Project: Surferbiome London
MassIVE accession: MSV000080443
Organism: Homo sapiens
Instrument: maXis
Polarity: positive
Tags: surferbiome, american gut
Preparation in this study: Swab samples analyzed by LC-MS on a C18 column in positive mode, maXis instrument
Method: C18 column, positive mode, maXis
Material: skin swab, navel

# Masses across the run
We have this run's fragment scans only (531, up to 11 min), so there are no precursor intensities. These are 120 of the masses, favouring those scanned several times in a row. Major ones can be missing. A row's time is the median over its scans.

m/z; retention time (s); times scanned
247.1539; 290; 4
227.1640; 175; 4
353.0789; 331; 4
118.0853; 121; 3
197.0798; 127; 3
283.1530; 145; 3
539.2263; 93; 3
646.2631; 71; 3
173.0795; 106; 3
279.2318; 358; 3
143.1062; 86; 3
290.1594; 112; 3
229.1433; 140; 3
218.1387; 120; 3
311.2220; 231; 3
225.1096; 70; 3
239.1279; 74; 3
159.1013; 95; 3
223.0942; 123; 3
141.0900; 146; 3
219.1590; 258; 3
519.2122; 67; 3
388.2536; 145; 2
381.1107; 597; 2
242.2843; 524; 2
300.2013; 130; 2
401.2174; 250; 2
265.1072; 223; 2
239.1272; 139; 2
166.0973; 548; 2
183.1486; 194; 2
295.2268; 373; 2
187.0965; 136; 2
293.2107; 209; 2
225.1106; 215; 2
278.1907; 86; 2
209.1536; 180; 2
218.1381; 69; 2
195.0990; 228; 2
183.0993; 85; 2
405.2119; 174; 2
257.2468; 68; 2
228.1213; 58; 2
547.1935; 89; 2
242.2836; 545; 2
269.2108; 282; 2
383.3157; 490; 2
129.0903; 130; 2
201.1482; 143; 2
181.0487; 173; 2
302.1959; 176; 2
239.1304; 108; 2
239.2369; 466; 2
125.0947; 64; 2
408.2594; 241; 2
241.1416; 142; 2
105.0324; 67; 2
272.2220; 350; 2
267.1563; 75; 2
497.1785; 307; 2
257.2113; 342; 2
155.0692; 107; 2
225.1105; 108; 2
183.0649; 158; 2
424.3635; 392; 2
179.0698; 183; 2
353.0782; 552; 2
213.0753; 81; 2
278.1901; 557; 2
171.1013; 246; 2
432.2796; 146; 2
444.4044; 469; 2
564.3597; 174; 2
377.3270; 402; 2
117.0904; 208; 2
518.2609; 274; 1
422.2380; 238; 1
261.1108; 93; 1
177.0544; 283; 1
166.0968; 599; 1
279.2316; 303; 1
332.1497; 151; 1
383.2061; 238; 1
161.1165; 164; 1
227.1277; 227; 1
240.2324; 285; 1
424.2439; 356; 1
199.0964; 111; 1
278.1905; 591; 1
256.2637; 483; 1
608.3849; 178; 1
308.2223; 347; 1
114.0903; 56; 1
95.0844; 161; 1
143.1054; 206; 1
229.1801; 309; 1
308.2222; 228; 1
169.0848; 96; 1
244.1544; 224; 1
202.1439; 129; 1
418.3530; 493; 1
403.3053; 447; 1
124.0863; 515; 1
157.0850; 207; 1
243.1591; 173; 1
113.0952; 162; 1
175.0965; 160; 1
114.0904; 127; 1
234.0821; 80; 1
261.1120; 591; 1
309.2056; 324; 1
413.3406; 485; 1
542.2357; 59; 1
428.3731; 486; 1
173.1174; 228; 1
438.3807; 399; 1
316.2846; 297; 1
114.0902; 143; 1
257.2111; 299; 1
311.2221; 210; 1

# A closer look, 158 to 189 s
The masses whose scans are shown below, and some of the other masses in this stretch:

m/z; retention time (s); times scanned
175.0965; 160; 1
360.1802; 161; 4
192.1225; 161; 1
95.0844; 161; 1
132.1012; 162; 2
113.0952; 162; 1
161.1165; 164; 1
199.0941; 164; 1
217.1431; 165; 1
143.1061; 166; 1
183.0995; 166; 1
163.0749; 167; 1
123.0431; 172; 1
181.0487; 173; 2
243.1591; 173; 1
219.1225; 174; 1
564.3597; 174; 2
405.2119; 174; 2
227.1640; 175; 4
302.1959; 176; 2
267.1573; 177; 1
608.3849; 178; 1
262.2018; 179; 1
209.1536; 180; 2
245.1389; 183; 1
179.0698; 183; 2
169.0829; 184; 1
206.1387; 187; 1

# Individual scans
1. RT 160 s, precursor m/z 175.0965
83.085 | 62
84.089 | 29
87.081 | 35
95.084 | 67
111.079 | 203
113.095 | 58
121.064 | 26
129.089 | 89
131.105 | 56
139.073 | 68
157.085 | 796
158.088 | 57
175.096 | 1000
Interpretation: Likely Suberic acid, O=C(O)CCCCCCC(=O)O (C8H14O4, [M+H]+). Confidence 0.76. Likely class: Fatty Acyls.
Peaks: 83.085 C6H11+ (loss of C2H4O4); 87.081 C5H11O+ (loss of C3H4O3); 111.079 C7H11O+ (loss of CH2O2 + H2O); 113.095 C7H13O+ (loss of CH2O3); 131.105 C7H15O2+ (loss of CO2); 157.085 C8H13O3+ (loss of H2O); 175.096 C8H15O4+ (precursor)
Possible structures for C8H14O4 [M+H]+ (probability): Suberic acid, O=C(O)CCCCCCC(=O)O 0.76; something else 0.24

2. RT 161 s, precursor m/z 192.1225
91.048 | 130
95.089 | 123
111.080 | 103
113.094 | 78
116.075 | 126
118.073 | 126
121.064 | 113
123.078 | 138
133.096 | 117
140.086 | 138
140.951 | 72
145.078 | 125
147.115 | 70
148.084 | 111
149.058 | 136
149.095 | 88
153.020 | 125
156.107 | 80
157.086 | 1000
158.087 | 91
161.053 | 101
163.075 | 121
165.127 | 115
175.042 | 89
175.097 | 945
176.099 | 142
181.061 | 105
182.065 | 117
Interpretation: Appears at about the same time as scan 1, and the two masses fit one molecule, C8H14O4, as [M+H]+ there and [M+NH4]+ here. That would make the ion C8H18NO4+.
Peaks: 111.080 C7H11O+; 121.064 C8H9O+; 157.086 C8H13O3+ (loss of H2O + NH3); 175.097 C8H15O4+ (loss of NH3)
Possible structures for C8H14O4 [M+NH4]+ (probability): Suberic acid, O=C(O)CCCCCCC(=O)O 0.19; something else 0.81

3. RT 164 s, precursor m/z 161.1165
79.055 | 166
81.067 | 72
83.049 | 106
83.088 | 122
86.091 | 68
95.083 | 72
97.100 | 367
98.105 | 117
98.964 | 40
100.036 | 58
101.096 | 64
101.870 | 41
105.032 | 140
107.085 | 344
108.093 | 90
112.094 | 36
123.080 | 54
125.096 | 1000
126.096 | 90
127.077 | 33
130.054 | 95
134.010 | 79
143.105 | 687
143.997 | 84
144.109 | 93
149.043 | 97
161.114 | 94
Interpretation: Likely formula C8H16O3 ([M+H]+, ion C8H17O3+). A better scan would help confirm this. Confidence 0.81.
Peaks: 83.049 C5H7O+; 97.100 C7H13+ (loss of CH2O2 + H2O); 101.096 C6H13O+ (loss of C2H4O2); 107.085 C8H11+ (loss of 3 H2O); 125.096 C8H13O+ (loss of 2 H2O); 143.105 C8H15O2+ (loss of H2O)

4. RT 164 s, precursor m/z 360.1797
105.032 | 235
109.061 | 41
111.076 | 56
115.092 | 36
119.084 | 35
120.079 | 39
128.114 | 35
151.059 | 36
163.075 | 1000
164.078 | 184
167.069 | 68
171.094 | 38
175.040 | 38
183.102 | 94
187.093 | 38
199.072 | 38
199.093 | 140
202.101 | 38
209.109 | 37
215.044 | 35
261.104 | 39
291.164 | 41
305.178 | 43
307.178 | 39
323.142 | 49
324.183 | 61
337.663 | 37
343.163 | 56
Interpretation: Best ion formula, uncertain: C20H26NO5+. Confidence 0.82.
Peaks: 105.032 C7H5O+; 163.075 C10H11O2+; 167.069 C9H11O3+

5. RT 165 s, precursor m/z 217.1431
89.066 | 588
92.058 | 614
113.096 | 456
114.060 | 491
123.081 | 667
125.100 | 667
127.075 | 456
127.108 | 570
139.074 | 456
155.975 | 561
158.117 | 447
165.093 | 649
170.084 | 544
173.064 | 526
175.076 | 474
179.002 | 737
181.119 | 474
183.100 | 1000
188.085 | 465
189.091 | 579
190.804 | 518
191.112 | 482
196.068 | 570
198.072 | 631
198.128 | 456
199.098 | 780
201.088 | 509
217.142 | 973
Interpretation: Best ion formula, uncertain: C11H21O4+. A better scan would help confirm this. Some main peaks are unassigned, so the spectrum may be mixed.

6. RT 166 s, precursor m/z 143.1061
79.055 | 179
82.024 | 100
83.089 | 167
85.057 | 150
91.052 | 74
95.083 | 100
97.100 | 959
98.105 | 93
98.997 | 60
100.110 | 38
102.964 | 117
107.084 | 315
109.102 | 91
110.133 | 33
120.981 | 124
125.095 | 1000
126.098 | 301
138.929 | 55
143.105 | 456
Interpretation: Elutes with scan 3, and together they fit one molecule, C8H16O3, as [M+H]+ there and [M+H-H2O]+ here. That would make the ion C8H15O2+.
Peaks: 97.100 C7H13+ (loss of CH2O2); 125.095 C8H13O+ (loss of H2O); 143.105 C8H15O2+ (precursor)
Possible structures for C8H14O2 [M+H]+ (probability): gamma-Octanolactone, CCCCC1CCC(=O)O1 0.09; CCCC1CCCC(=O)O1 0.04; something else 0.87

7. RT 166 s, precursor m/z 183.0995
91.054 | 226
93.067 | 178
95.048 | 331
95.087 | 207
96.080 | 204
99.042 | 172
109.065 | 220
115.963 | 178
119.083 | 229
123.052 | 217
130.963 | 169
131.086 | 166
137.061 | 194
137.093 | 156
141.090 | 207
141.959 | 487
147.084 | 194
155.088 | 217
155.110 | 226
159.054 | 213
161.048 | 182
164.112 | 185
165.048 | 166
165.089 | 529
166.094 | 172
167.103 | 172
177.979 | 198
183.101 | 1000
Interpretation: Appears at about the same time as scan 3, and together they fit one molecule, C8H16O3, as [M+H]+ there and [M+Na]+ here. Without that clue: Neutral losses: H2O to 165.089, CH2O2 to 137.093, CH2O2 + H2O to 119.083. Fragments with one fitting formula: 109.065 C7H9O+. Formula: undetermined. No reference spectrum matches.

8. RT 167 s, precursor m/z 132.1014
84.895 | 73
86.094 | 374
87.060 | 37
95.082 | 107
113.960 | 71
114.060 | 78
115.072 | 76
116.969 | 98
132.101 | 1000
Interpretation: The ion is C6H14NO2+. A better scan would help confirm this.

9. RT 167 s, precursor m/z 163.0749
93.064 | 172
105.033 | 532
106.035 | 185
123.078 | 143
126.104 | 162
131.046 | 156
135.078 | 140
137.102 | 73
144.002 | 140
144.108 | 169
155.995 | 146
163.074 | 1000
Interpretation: Best ion formula, uncertain: C10H11O2+. A better scan would help confirm this.

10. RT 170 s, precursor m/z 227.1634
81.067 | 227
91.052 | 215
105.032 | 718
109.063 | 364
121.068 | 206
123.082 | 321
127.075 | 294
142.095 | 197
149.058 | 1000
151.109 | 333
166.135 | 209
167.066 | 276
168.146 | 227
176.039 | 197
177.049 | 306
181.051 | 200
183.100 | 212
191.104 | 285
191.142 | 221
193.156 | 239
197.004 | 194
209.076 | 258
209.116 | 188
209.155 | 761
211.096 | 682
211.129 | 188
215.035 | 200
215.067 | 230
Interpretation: Neutral losses: 2 H2O to 191.142. Formula: undetermined. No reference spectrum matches.

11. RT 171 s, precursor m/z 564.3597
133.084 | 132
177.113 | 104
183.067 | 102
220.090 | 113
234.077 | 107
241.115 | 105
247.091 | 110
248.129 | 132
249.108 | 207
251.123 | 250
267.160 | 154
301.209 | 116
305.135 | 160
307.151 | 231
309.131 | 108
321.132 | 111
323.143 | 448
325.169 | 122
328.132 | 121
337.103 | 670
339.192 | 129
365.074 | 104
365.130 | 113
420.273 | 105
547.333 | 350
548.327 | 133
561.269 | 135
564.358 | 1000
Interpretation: The ion is C24H54NO13+. A better scan would help confirm this.

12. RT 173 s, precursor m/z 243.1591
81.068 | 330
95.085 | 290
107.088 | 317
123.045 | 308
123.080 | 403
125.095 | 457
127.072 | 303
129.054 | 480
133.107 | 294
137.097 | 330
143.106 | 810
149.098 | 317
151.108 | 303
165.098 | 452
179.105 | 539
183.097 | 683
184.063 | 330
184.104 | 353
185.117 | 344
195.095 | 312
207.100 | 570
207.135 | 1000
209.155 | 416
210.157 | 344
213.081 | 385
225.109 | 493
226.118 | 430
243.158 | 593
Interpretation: Best ion formula, uncertain: C13H23O4+. A better scan would help confirm this. Some main peaks are unassigned, so the spectrum may be mixed.

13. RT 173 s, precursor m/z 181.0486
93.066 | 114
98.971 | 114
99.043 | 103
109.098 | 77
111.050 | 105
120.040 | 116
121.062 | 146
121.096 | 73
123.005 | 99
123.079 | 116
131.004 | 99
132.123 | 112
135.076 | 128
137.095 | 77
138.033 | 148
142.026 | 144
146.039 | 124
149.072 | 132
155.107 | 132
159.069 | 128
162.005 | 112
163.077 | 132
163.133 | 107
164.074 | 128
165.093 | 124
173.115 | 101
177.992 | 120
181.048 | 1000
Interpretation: Best ion formula, uncertain: C9H9O4+. A better scan would help confirm this. Some main peaks are unassigned, so the spectrum may be mixed.

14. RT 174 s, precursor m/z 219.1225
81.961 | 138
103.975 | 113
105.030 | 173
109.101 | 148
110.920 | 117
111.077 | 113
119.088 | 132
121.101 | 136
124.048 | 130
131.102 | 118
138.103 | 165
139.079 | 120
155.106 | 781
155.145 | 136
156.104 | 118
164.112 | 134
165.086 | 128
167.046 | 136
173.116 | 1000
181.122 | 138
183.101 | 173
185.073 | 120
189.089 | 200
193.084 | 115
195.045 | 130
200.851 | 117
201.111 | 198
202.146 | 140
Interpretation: Best ion formula, uncertain: C10H19O5+.

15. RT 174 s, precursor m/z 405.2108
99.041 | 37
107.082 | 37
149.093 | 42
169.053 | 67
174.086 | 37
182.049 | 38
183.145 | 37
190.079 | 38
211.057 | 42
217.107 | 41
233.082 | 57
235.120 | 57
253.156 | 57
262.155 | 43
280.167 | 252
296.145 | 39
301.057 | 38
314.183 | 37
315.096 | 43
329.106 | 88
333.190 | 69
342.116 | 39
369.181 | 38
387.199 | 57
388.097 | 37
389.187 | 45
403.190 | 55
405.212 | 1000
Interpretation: Neutral losses: H2O to 387.199. Formula: undetermined. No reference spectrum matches.

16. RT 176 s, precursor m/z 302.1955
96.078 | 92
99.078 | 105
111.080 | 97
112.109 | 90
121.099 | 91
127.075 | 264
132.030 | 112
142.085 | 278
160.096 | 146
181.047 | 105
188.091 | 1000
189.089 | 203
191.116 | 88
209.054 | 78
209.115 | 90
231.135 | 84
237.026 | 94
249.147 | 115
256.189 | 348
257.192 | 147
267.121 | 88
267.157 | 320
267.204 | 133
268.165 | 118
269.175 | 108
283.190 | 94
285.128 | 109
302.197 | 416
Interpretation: Best ion formula, uncertain: C15H28NO5+. Confidence 0.81.
Peaks: 111.080 C7H11O+; 127.075 C7H11O2+; 142.085 C7H12NO2+; 160.096 C7H14NO3+; 188.091 C8H14NO4+; 189.089 C12H13O2+; 209.115 C12H17O3+; 249.147 C15H21O3+ (loss of 2 H2O + NH3); 256.189 C14H26NO3+ (loss of CH2O2); 267.157 C15H23O4+ (loss of H2O + NH3); 268.165 C15H24O4+•; 302.197 C15H28NO5+ (precursor)

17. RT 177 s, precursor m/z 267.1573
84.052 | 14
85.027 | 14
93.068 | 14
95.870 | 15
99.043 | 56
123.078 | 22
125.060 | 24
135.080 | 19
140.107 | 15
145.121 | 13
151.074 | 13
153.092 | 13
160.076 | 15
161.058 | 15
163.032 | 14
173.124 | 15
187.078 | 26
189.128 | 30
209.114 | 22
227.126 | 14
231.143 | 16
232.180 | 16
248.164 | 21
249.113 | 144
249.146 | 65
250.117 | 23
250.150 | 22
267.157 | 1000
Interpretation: Best ion formula, uncertain: C13H24NaO4+.

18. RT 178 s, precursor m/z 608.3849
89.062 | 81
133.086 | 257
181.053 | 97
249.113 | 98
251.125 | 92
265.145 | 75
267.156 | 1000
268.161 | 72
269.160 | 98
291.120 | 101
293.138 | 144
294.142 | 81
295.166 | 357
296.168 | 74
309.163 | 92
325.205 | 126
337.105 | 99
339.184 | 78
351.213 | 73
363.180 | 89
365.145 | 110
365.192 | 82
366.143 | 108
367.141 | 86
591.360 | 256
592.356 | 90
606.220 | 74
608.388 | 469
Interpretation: The ion is C26H58NO14+. A better scan would help confirm this. Some main peaks are unassigned, so the spectrum may be mixed.

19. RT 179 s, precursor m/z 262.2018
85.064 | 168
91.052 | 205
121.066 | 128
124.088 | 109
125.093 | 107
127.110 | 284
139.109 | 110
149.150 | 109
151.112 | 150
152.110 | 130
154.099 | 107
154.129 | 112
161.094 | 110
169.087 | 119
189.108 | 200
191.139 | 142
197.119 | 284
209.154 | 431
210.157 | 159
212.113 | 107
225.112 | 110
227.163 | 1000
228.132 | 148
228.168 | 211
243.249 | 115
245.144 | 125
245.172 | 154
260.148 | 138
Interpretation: Best ion formula, uncertain: C13H28NO4+. Some main peaks are unassigned, so the spectrum may be mixed.

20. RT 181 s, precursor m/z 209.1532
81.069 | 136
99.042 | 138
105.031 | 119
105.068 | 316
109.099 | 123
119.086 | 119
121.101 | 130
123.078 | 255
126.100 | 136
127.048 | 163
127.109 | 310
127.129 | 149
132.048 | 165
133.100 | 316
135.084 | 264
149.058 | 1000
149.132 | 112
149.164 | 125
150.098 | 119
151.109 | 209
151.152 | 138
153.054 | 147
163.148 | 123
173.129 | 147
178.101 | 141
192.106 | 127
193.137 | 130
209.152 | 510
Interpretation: Best ion formula, uncertain: C13H21O2+. Some main peaks are unassigned, so the spectrum may be mixed.

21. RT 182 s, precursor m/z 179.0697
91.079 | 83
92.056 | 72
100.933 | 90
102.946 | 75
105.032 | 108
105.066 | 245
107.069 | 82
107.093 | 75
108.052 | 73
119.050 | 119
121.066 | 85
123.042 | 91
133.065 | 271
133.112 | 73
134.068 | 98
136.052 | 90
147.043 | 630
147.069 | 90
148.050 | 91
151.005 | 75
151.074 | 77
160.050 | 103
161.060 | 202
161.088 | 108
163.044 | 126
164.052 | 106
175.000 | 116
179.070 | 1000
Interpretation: The ion is C10H11O3+.

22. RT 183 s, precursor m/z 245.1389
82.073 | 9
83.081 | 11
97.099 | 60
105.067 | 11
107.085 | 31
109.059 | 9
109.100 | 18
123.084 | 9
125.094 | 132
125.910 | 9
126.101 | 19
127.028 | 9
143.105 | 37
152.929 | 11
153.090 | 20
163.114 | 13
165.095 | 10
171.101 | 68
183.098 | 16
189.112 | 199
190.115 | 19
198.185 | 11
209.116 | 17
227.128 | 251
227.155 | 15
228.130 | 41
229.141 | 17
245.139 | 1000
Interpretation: Neutral losses: H2O to 227.128. Fragments with one fitting formula: 107.085 C8H11+. Tentative formulas, best first: C13H17N4O+, score 0.14. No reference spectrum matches.

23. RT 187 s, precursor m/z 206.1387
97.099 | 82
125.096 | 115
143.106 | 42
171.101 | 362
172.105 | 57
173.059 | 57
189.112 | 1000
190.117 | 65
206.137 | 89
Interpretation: Likely Azelaic acid, O=C(O)CCCCCCCC(=O)O (C9H16O4, [M+NH4]+). Confidence 0.84. Likely class: Fatty Acyls.
Peaks: 125.096 C8H13O+; 143.106 C8H15O2+ from *CCCCCCCC(=O)O; 171.101 C9H15O3+ (loss of H2O + NH3); 189.112 C9H17O4+ (loss of NH3); 206.137 C9H20NO4+ (precursor)
Possible structures for C9H16O4 [M+NH4]+ (probability): Azelaic acid, O=C(O)CCCCCCCC(=O)O 0.84; something else 0.16

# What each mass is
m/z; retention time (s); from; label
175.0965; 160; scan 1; likely Suberic acid, C8H14O4 [M+H]+
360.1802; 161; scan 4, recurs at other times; tentatively C20H26NO5+ (perhaps background, or a peak's tail)
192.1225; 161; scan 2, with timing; probably [M+NH4]+ of the molecule that gives 175.0965 (likely Suberic acid)
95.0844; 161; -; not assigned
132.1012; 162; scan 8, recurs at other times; probably C6H14NO2+ (perhaps background, or a peak's tail)
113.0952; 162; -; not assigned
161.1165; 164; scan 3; probably C8H16O3 [M+H]+
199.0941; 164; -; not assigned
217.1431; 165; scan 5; tentatively C11H21O4+ (the spectrum may be mixed)
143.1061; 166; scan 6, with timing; probably [M+H-H2O]+ of the molecule that gives 161.1165 (C8H16O3)
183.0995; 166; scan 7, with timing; probably [M+Na]+ of the molecule that gives 161.1165 (C8H16O3)
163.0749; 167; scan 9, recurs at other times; tentatively C10H11O2+ (perhaps background, or a peak's tail)
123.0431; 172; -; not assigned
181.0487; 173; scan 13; tentatively C9H9O4+ (the spectrum may be mixed)
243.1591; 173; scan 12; tentatively C13H23O4+ (the spectrum may be mixed)
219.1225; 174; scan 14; tentatively C10H19O5+
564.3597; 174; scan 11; probably C24H54NO13+
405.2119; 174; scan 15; not assigned
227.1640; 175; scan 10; not assigned
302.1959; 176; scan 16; tentatively C15H28NO5+
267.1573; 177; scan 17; tentatively C13H24NaO4+
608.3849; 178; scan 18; probably C26H58NO14+ (the spectrum may be mixed)
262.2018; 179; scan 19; tentatively C13H28NO4+ (the spectrum may be mixed)
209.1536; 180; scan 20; tentatively C13H21O2+ (the spectrum may be mixed)
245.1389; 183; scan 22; not assigned
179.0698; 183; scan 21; probably C10H11O3+
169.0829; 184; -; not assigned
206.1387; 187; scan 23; likely Azelaic acid, C9H16O4 [M+NH4]+

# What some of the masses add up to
- At 160 s, 2 masses probably come from one molecule, likely Suberic acid (C8H14O4): 175.0965 [M+H]+ and 192.1225 [M+NH4]+.
- At 164 s, 3 masses probably come from one molecule, C8H16O3: 161.1165 [M+H]+, 183.0995 [M+Na]+ and 143.1061 [M+H-H2O]+.